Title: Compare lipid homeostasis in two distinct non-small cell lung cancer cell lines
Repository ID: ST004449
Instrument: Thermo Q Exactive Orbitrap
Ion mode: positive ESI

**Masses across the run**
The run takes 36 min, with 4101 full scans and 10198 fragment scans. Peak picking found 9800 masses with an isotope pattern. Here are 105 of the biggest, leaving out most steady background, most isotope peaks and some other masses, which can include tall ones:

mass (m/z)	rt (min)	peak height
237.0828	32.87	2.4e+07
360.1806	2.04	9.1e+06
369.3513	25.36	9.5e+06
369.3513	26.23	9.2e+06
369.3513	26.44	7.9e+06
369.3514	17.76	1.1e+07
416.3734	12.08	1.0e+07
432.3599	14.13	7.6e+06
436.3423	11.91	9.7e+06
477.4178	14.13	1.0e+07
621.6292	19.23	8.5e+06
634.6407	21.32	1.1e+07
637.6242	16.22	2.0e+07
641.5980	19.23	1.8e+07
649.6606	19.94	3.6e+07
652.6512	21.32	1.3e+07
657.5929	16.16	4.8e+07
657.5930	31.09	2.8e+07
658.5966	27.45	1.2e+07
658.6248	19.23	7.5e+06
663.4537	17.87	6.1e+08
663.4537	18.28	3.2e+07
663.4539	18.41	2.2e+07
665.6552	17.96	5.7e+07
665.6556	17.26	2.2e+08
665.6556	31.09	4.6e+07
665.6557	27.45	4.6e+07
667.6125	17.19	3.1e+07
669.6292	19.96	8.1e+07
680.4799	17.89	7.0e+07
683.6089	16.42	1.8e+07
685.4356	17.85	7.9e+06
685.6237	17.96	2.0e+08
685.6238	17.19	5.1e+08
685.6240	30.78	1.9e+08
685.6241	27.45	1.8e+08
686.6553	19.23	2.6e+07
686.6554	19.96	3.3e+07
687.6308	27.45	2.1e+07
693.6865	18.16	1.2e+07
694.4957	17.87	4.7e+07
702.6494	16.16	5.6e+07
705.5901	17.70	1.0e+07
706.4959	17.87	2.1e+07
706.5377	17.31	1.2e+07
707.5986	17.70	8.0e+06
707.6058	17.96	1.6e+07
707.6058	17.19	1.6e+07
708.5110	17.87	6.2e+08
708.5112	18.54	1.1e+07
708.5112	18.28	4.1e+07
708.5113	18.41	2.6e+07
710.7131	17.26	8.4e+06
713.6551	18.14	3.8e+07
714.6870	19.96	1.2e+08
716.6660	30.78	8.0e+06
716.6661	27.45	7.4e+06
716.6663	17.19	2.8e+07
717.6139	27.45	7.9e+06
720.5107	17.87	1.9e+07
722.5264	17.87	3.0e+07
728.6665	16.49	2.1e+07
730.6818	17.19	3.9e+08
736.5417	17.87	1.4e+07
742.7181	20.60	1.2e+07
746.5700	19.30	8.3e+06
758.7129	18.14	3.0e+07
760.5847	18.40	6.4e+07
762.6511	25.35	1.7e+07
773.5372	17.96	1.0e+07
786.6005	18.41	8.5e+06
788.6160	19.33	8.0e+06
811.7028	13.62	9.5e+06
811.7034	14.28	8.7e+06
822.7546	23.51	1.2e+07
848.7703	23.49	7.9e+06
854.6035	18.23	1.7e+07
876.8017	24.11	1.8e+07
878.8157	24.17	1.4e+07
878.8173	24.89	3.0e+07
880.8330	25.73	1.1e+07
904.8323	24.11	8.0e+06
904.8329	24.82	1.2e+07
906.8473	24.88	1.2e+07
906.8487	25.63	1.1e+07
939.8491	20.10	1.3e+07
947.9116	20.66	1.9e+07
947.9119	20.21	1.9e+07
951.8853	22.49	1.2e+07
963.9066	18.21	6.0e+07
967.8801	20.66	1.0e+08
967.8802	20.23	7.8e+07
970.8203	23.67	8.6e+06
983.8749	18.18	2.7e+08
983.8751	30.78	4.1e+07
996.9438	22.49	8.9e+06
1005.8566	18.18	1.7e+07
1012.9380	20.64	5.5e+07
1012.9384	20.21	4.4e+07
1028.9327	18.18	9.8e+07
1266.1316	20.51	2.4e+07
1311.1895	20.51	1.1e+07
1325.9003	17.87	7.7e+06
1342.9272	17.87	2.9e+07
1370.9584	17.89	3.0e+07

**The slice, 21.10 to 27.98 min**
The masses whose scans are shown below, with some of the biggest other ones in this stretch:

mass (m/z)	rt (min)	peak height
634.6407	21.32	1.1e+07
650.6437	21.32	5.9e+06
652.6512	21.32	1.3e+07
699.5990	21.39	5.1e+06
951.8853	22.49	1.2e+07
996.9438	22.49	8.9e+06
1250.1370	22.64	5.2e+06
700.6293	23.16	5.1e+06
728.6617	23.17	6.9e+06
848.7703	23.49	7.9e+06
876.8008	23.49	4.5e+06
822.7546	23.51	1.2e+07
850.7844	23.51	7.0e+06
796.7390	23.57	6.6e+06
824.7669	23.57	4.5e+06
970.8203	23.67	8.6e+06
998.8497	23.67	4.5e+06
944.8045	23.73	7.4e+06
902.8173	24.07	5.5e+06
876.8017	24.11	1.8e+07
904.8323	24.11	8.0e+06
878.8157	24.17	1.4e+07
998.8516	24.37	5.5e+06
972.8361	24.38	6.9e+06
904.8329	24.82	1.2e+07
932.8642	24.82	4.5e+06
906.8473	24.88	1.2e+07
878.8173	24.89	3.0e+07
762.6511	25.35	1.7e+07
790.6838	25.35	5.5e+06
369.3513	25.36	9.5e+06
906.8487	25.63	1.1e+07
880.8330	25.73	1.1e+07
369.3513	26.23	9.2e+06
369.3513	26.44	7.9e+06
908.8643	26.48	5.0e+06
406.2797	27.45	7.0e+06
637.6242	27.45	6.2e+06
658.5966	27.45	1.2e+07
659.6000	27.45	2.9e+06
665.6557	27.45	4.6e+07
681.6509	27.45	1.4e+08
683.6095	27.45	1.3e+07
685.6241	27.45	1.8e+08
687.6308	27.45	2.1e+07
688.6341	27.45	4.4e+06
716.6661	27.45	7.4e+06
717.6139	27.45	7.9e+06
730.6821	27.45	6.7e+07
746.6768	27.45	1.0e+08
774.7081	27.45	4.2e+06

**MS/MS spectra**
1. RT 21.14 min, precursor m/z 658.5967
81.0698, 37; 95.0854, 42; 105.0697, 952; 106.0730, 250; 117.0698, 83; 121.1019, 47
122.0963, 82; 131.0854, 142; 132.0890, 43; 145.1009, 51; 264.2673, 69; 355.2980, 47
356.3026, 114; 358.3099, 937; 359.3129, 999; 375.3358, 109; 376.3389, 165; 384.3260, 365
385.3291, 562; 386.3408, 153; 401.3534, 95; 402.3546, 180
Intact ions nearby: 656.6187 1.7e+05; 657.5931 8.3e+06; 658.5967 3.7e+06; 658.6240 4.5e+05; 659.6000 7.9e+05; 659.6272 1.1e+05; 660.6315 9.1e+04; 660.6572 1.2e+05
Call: Low-mass fragments fit 145.1009 C11H13+, 131.0854 C10H11+, 122.0963 C8H12N+, 117.0698 C9H9+, 105.0697 C8H9+. Formula: undetermined. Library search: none.

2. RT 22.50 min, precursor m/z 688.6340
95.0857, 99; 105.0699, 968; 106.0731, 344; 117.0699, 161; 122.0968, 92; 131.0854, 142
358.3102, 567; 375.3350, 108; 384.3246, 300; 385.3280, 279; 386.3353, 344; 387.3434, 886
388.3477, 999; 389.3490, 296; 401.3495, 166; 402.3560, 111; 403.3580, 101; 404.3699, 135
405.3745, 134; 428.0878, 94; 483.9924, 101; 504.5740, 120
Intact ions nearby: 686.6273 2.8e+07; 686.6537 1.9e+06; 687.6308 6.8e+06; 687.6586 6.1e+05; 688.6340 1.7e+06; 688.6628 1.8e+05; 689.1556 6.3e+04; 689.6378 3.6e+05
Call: Low-mass fragments fit 131.0854 C10H11+, 122.0968 C8H12N+, 117.0699 C9H9+, 105.0699 C8H9+, 95.0857 C7H11+. Formula: undetermined. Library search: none.

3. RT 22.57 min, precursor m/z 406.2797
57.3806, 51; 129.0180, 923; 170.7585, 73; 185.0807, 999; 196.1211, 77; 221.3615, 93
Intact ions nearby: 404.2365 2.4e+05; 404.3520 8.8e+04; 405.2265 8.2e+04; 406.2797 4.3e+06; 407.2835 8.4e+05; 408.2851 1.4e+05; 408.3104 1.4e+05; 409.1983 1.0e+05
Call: Ion C20H40NO7+, likely [M+NH4]+ of C20H36O7; structure open. (p = 0.93). Likely class: Carboxylic acids and derivatives. A better scan would help confirm this.
Ranked candidates for C20H36O7 [M+NH4]+:
  CCCCCCOC(=O)C(O)(CC(=O)OCCCC)CC(=O)OCCCC: 0.25
  CCCCCCOC(=O)CC(O)(CC(=O)OCCCC)C(=O)OCCCC (in silico): 0.13
  tributyl 2-ethoxypropane-1,2,3-tricarboxylate, CCCCOC(=O)CC(CC(=O)OCCCC)(OCC)C(=O)OCCCC: 0.03
  other: 0.59
Peak assignments:
  185.0807 C9H13O4+
  129.0180 C5H5O4+

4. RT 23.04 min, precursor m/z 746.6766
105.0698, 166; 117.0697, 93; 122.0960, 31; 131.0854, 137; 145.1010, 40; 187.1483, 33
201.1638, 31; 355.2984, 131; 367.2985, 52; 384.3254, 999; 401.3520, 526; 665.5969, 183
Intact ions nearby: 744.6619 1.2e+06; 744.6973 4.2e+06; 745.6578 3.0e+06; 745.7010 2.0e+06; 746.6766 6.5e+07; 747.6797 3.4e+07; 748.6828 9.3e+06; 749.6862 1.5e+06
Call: Low-mass fragments fit 131.0854 C10H11+, 117.0697 C9H9+, 105.0698 C8H9+. Formula candidates: C46H88N3O4+, score 0.43. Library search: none.

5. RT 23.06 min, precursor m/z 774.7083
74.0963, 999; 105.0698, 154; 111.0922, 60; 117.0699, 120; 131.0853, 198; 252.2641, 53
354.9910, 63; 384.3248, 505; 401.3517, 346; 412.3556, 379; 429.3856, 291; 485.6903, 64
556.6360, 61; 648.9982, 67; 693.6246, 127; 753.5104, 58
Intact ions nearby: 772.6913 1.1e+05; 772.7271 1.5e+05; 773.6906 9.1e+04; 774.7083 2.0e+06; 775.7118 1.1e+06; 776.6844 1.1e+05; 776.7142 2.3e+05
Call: Low-mass fragments fit 131.0853 C10H11+, 117.0699 C9H9+, 111.0922 C6H11N2+, 105.0698 C8H9+, 74.0963 C4H12N+. Formula: undetermined. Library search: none.

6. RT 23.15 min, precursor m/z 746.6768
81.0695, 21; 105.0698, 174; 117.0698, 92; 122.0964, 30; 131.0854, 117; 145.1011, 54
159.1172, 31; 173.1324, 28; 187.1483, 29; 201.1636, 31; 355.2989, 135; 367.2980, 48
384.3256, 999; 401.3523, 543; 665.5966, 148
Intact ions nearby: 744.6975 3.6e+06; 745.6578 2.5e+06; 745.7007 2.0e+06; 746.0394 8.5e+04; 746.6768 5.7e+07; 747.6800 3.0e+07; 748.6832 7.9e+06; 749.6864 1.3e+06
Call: Low-mass fragments fit 145.1011 C11H13+, 131.0854 C10H11+, 117.0698 C9H9+, 105.0698 C8H9+. Formula candidates: C46H88N3O4+, score 0.34. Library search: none.

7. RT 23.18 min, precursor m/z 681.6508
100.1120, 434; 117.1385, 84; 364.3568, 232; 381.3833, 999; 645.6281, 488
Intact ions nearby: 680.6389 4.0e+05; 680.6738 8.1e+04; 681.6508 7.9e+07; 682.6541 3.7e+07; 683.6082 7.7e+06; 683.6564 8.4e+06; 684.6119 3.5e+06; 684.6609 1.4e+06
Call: [M+H]+ of C42H84N2O4; a weak lead is CCCCCCC(O)CCCCCCCCCCC(=O)NCCCCCCNC(=O)CCCCCCCCCCC(O)CCCCCC or something close to it. (p = 0.51). Likely class: Fatty Acyls.
Peak assignments:
  645.6281 C42H81N2O2+
  381.3833 C24H49N2O+
  364.3568 C24H46NO+
  117.1385 C6H17N2+
  100.1120 C6H14N+

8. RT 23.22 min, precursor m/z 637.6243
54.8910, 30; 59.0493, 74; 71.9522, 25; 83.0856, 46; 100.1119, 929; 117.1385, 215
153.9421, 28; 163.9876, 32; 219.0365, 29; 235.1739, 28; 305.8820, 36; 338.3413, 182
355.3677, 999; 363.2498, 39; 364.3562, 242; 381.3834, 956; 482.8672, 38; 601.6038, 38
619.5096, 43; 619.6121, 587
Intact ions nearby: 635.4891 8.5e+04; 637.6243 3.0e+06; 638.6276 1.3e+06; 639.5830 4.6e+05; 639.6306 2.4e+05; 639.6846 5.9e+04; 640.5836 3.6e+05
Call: Ion C40H81N2O3+, likely [M+H]+ of C40H80N2O3; structure open. (p = 0.98).
Peak assignments:
  619.6121 C40H79N2O2+
  381.3834 C24H49N2O+
  364.3562 C24H46NO+
  355.3677 C22H47N2O+
  338.3413 C22H44NO+
  117.1385 C6H17N2+
  100.1119 C6H14N+
  83.0856 C6H11+
  59.0493 C3H7O+

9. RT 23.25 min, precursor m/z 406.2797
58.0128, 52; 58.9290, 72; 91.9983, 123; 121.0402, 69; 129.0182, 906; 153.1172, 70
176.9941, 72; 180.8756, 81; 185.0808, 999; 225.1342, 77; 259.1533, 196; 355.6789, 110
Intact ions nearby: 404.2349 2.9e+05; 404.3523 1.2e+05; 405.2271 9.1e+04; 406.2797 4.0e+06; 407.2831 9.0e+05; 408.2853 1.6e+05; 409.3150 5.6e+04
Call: Ion C20H40NO7+, likely [M+NH4]+ of C20H36O7; structure open. (p = 0.96). Likely class: Carboxylic acids and derivatives.
Ranked candidates for C20H36O7 [M+NH4]+:
  CCCCCCOC(=O)C(O)(CC(=O)OCCCC)CC(=O)OCCCC: 0.28
  CCCCCCOC(=O)CC(O)(CC(=O)OCCCC)C(=O)OCCCC (in silico): 0.15
  tributyl 2-ethoxypropane-1,2,3-tricarboxylate, CCCCOC(=O)CC(CC(=O)OCCCC)(OCC)C(=O)OCCCC: 0.04
  other: 0.53
Peak assignments:
  259.1533 C13H23O5+
  185.0808 C9H13O4+
  129.0182 C5H5O4+

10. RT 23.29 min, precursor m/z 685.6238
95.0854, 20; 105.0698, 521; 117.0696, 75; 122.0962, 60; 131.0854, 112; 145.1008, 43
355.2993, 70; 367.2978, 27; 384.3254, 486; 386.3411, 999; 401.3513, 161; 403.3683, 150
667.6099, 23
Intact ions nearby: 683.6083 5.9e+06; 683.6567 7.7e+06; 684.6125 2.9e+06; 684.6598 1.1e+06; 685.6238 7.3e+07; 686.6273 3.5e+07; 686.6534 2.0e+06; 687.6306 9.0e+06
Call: Tentative composition C44H81N2O3+. (p = 0.67).
Ranked candidates for C44H80N2O3 [M+H]+:
  CCCCCCCCCCCCCCCCCC(=O)NCc1cccc(CNC(=O)CCCCCCCCCCC(O)CCCCCC)c1: 0.15
  CCCCCCCCCCCCCCCCCC(=O)NCc1ccc(CNC(=O)CCCCCCCCCCC(O)CCCCCC)cc1 (in silico): 0.04
  other: 0.81
Peak assignments:
  403.3683 C26H47N2O+
  401.3513 C26H45N2O+
  386.3411 C26H44NO+
  384.3254 C26H42NO+
  355.2993 C25H39O+
  145.1008 C11H13+
  131.0854 C10H11+
  122.0962 C8H12N+
  117.0696 C9H9+
  105.0698 C8H9+

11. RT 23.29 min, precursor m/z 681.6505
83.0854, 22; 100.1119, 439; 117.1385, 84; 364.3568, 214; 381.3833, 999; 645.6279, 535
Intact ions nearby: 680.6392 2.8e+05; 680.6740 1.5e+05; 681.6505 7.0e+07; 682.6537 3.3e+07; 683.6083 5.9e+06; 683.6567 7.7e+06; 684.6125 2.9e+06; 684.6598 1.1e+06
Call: Ion formula C42H85N2O4+; adduct and structure open. (p = 1.00). Likely class: Fatty Acyls.
Peak assignments:
  645.6279 C42H81N2O2+
  381.3833 C24H49N2O+
  364.3568 C24H46NO+
  117.1385 C6H17N2+
  100.1119 C6H14N+

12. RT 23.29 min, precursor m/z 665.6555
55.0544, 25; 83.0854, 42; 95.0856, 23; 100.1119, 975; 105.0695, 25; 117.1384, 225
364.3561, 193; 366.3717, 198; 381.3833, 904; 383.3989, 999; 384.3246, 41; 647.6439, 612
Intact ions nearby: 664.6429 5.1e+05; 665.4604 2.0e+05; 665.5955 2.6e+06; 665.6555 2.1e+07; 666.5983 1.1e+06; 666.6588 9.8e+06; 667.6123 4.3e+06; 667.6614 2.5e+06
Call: Ion C42H85N2O3+, likely [M+H]+ of C42H84N2O3; structure open. (p = 0.99).
Ranked candidates for C42H84N2O3 [M+H]+:
  CCCCCCCCCCCCCCCCCC(=O)NCCCCCCNC(=O)CCCCCCCCCCC(O)CCCCCC (in silico): 0.18
  CCCCCCCCCCCCCCCCCC(=O)NCCCCCCNC(=O)CC(O)CCCCCCCCCCCCCCC (in silico): 0.03
  other: 0.79
Peak assignments:
  647.6439 C42H83N2O2+
  383.3989 C24H51N2O+
  381.3833 C24H49N2O+
  366.3717 C24H48NO+
  364.3561 C24H46NO+
  117.1384 C6H17N2+
  100.1119 C6H14N+
  83.0854 C6H11+

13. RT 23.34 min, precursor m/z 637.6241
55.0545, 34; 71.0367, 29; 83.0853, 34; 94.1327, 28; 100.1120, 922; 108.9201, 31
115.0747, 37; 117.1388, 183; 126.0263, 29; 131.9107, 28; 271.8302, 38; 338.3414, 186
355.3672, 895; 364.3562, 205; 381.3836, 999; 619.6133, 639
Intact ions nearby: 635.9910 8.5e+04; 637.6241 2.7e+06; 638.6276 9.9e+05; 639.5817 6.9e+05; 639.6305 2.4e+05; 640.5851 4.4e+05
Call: Ion C40H81N2O3+, likely [M+H]+ of C40H80N2O3; structure open. (p = 0.98). Likely class: Fatty Acyls.
Peak assignments:
  619.6133 C40H79N2O2+
  381.3836 C24H49N2O+
  364.3562 C24H46NO+
  355.3672 C22H47N2O+
  338.3414 C22H44NO+
  117.1388 C6H17N2+
  100.1120 C6H14N+

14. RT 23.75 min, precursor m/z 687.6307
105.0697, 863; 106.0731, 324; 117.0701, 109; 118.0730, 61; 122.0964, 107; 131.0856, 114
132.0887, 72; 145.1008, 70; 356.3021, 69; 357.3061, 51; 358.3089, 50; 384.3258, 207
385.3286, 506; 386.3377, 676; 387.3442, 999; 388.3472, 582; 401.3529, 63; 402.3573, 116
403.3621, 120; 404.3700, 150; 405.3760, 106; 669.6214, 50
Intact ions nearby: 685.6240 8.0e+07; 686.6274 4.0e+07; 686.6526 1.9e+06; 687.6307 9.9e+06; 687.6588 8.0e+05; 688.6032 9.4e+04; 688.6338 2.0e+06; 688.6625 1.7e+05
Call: Low-mass fragments fit 145.1008 C11H13+, 131.0856 C10H11+, 122.0964 C8H12N+, 117.0701 C9H9+, 105.0697 C8H9+. Formula: undetermined. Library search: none.

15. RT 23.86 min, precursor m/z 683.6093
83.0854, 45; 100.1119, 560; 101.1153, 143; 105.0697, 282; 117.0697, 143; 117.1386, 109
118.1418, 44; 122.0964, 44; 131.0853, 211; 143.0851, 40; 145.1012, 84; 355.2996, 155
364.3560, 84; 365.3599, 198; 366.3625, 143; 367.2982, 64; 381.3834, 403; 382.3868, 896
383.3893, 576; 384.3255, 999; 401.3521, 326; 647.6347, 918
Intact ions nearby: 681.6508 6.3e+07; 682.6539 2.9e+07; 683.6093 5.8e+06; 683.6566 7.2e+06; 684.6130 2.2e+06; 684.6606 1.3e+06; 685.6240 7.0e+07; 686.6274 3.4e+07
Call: Low-mass fragments fit 145.1012 C11H13+, 131.0853 C10H11+, 117.1386 C6H17N2+, 117.0697 C9H9+, 105.0697 C8H9+, 100.1119 C6H14N+. Formula: undetermined. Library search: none. The spectrum may be mixed.

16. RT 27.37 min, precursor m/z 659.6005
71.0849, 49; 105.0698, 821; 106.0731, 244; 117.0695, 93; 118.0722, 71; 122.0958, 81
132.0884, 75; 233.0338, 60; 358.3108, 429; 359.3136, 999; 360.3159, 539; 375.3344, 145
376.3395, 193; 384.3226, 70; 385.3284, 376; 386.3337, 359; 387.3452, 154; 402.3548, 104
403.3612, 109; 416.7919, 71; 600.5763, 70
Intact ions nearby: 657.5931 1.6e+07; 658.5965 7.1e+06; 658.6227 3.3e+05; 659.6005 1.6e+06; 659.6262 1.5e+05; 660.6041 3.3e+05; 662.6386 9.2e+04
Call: Low-mass fragments fit 122.0958 C8H12N+, 117.0695 C9H9+, 105.0698 C8H9+. Formula: undetermined. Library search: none.

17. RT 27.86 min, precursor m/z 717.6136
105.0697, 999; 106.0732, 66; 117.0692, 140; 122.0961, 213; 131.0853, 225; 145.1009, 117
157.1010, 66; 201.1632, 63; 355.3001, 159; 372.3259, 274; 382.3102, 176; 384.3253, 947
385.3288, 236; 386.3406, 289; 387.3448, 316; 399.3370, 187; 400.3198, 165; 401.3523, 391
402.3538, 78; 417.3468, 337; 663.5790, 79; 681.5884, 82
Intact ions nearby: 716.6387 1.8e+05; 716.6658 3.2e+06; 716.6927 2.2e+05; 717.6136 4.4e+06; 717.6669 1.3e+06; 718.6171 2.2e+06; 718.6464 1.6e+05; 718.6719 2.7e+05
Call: Formula candidates: C44H81N2O5+, score 0.55. Assuming C44H81N2O5+: peaks explained: 417.3468 C26H45N2O2+, 401.3523 C26H45N2O+, 400.3198 C26H42NO2+, 399.3370 C26H43N2O+, 387.3448 C23H47O4+, 386.3406 C26H44NO+, 384.3253 C26H42NO+, 382.3102 C26H40NO+, 372.3259 C25H42NO+, 355.3001 C25H39O+, 201.1632 C15H21+, 157.1010 C12H13+, 145.1009 C11H13+, 131.0853 C10H11+, 122.0961 C8H12N+, 117.0692 C9H9+, 105.0697 C8H9+. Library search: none.

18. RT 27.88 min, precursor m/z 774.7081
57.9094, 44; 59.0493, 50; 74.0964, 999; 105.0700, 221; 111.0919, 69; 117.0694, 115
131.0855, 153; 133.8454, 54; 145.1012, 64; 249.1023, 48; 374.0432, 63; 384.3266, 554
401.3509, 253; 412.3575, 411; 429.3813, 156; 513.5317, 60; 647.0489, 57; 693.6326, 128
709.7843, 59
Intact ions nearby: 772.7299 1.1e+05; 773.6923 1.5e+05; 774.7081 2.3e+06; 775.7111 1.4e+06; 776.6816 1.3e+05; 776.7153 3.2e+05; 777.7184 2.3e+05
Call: Low-mass fragments fit 145.1012 C11H13+, 131.0855 C10H11+, 117.0694 C9H9+, 111.0919 C6H11N2+, 105.0700 C8H9+, 74.0964 C4H12N+. Formula: undetermined. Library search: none.

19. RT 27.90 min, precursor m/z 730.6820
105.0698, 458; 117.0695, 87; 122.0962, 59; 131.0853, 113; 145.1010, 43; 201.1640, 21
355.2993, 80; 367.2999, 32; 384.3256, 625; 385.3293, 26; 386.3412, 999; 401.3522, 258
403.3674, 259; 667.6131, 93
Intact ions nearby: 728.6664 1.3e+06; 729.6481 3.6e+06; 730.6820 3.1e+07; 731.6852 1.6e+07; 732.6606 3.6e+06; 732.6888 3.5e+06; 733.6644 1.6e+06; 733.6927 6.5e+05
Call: Low-mass fragments fit 131.0853 C10H11+, 122.0962 C8H12N+, 117.0695 C9H9+, 105.0698 C8H9+. Formula candidates: C46H88N3O3+, score 0.37. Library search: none.

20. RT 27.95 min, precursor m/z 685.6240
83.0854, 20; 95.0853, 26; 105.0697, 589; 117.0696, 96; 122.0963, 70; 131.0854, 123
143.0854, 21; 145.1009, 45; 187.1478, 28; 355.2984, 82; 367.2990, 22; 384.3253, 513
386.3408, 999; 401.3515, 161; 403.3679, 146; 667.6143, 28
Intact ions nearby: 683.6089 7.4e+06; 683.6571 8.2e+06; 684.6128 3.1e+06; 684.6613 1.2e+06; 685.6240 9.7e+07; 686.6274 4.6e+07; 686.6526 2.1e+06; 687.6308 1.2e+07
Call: Tentative composition C44H81N2O3+. (p = 0.67).
Ranked candidates for C44H80N2O3 [M+H]+:
  CCCCCCCCCCCCCCCCCC(=O)NCc1cccc(CNC(=O)CCCCCCCCCCC(O)CCCCCC)c1: 0.15
  CCCCCCCCCCCCCCCCCC(=O)NCc1ccc(CNC(=O)CCCCCCCCCCC(O)CCCCCC)cc1 (in silico): 0.04
  other: 0.81
Peak assignments:
  403.3679 C26H47N2O+
  401.3515 C26H45N2O+
  386.3408 C26H44NO+
  384.3253 C26H42NO+
  355.2984 C25H39O+
  145.1009 C11H13+
  131.0854 C10H11+
  122.0963 C8H12N+
  117.0696 C9H9+
  105.0697 C8H9+

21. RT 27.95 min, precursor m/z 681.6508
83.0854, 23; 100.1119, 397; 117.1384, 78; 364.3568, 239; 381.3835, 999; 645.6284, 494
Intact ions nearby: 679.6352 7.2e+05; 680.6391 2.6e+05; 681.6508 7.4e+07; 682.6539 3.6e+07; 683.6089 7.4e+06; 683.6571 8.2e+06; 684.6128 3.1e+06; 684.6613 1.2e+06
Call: [M+H]+ of C42H84N2O4; a weak lead is CCCCCCC(O)CCCCCCCCCCC(=O)NCCCCCCNC(=O)CCCCCCCCCCC(O)CCCCCC or something close to it. (p = 0.51). Likely class: Fatty Acyls.
Peak assignments:
  645.6284 C42H81N2O2+
  381.3835 C24H49N2O+
  364.3568 C24H46NO+
  117.1384 C6H17N2+
  100.1119 C6H14N+

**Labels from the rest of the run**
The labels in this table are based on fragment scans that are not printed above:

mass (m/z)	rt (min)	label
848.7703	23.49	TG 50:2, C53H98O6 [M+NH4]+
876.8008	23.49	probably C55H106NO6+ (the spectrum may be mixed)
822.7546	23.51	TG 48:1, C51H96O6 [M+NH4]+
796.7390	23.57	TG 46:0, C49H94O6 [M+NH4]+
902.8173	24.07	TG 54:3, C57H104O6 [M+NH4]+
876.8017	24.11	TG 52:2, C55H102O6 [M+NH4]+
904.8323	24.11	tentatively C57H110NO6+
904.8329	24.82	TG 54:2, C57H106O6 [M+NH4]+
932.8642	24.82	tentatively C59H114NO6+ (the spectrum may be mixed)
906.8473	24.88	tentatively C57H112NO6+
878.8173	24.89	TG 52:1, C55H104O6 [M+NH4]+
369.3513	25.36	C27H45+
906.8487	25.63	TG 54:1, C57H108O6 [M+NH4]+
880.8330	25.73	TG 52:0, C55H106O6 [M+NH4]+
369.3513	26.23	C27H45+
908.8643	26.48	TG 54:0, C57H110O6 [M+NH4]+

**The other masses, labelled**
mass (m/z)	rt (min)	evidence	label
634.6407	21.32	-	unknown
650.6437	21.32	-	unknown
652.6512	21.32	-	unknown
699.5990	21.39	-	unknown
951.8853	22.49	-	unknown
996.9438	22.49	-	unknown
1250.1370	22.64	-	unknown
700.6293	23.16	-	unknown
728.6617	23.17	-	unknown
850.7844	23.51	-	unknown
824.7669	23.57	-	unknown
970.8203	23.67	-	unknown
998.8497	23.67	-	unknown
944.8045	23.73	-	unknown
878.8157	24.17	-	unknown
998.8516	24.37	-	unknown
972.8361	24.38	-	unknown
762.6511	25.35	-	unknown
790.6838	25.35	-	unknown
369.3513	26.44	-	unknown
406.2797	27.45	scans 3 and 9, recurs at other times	probably C20H36O7 [M+NH4]+ (perhaps background, or a peak's tail)
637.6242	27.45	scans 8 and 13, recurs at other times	probably C40H80N2O3 [M+H]+ (perhaps background, or a peak's tail)
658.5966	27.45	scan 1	unknown
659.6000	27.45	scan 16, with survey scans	probably an isotope peak of 658.5966
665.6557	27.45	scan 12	probably C42H84N2O3 [M+H]+
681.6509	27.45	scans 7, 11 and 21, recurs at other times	tentatively CCCCCCC(O)CCCCCCCCCCC(=O)NCCCCCCNC(=O)CCCCCCCCCCC(O)CCCCCC or an isomer, C42H84N2O4 [M+H]+, usually a lab contaminant (perhaps background, or a peak's tail)
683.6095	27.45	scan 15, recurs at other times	unknown (perhaps background, or a peak's tail)
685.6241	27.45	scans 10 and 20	tentatively C44H81N2O3+
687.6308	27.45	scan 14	unknown
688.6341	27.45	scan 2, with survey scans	probably an isotope peak of 687.6308
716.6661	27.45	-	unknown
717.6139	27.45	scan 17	unknown
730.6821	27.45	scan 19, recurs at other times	unknown (perhaps background, or a peak's tail)
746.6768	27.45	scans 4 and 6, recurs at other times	unknown (perhaps background, or a peak's tail)
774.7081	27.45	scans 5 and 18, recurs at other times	unknown (perhaps background, or a peak's tail)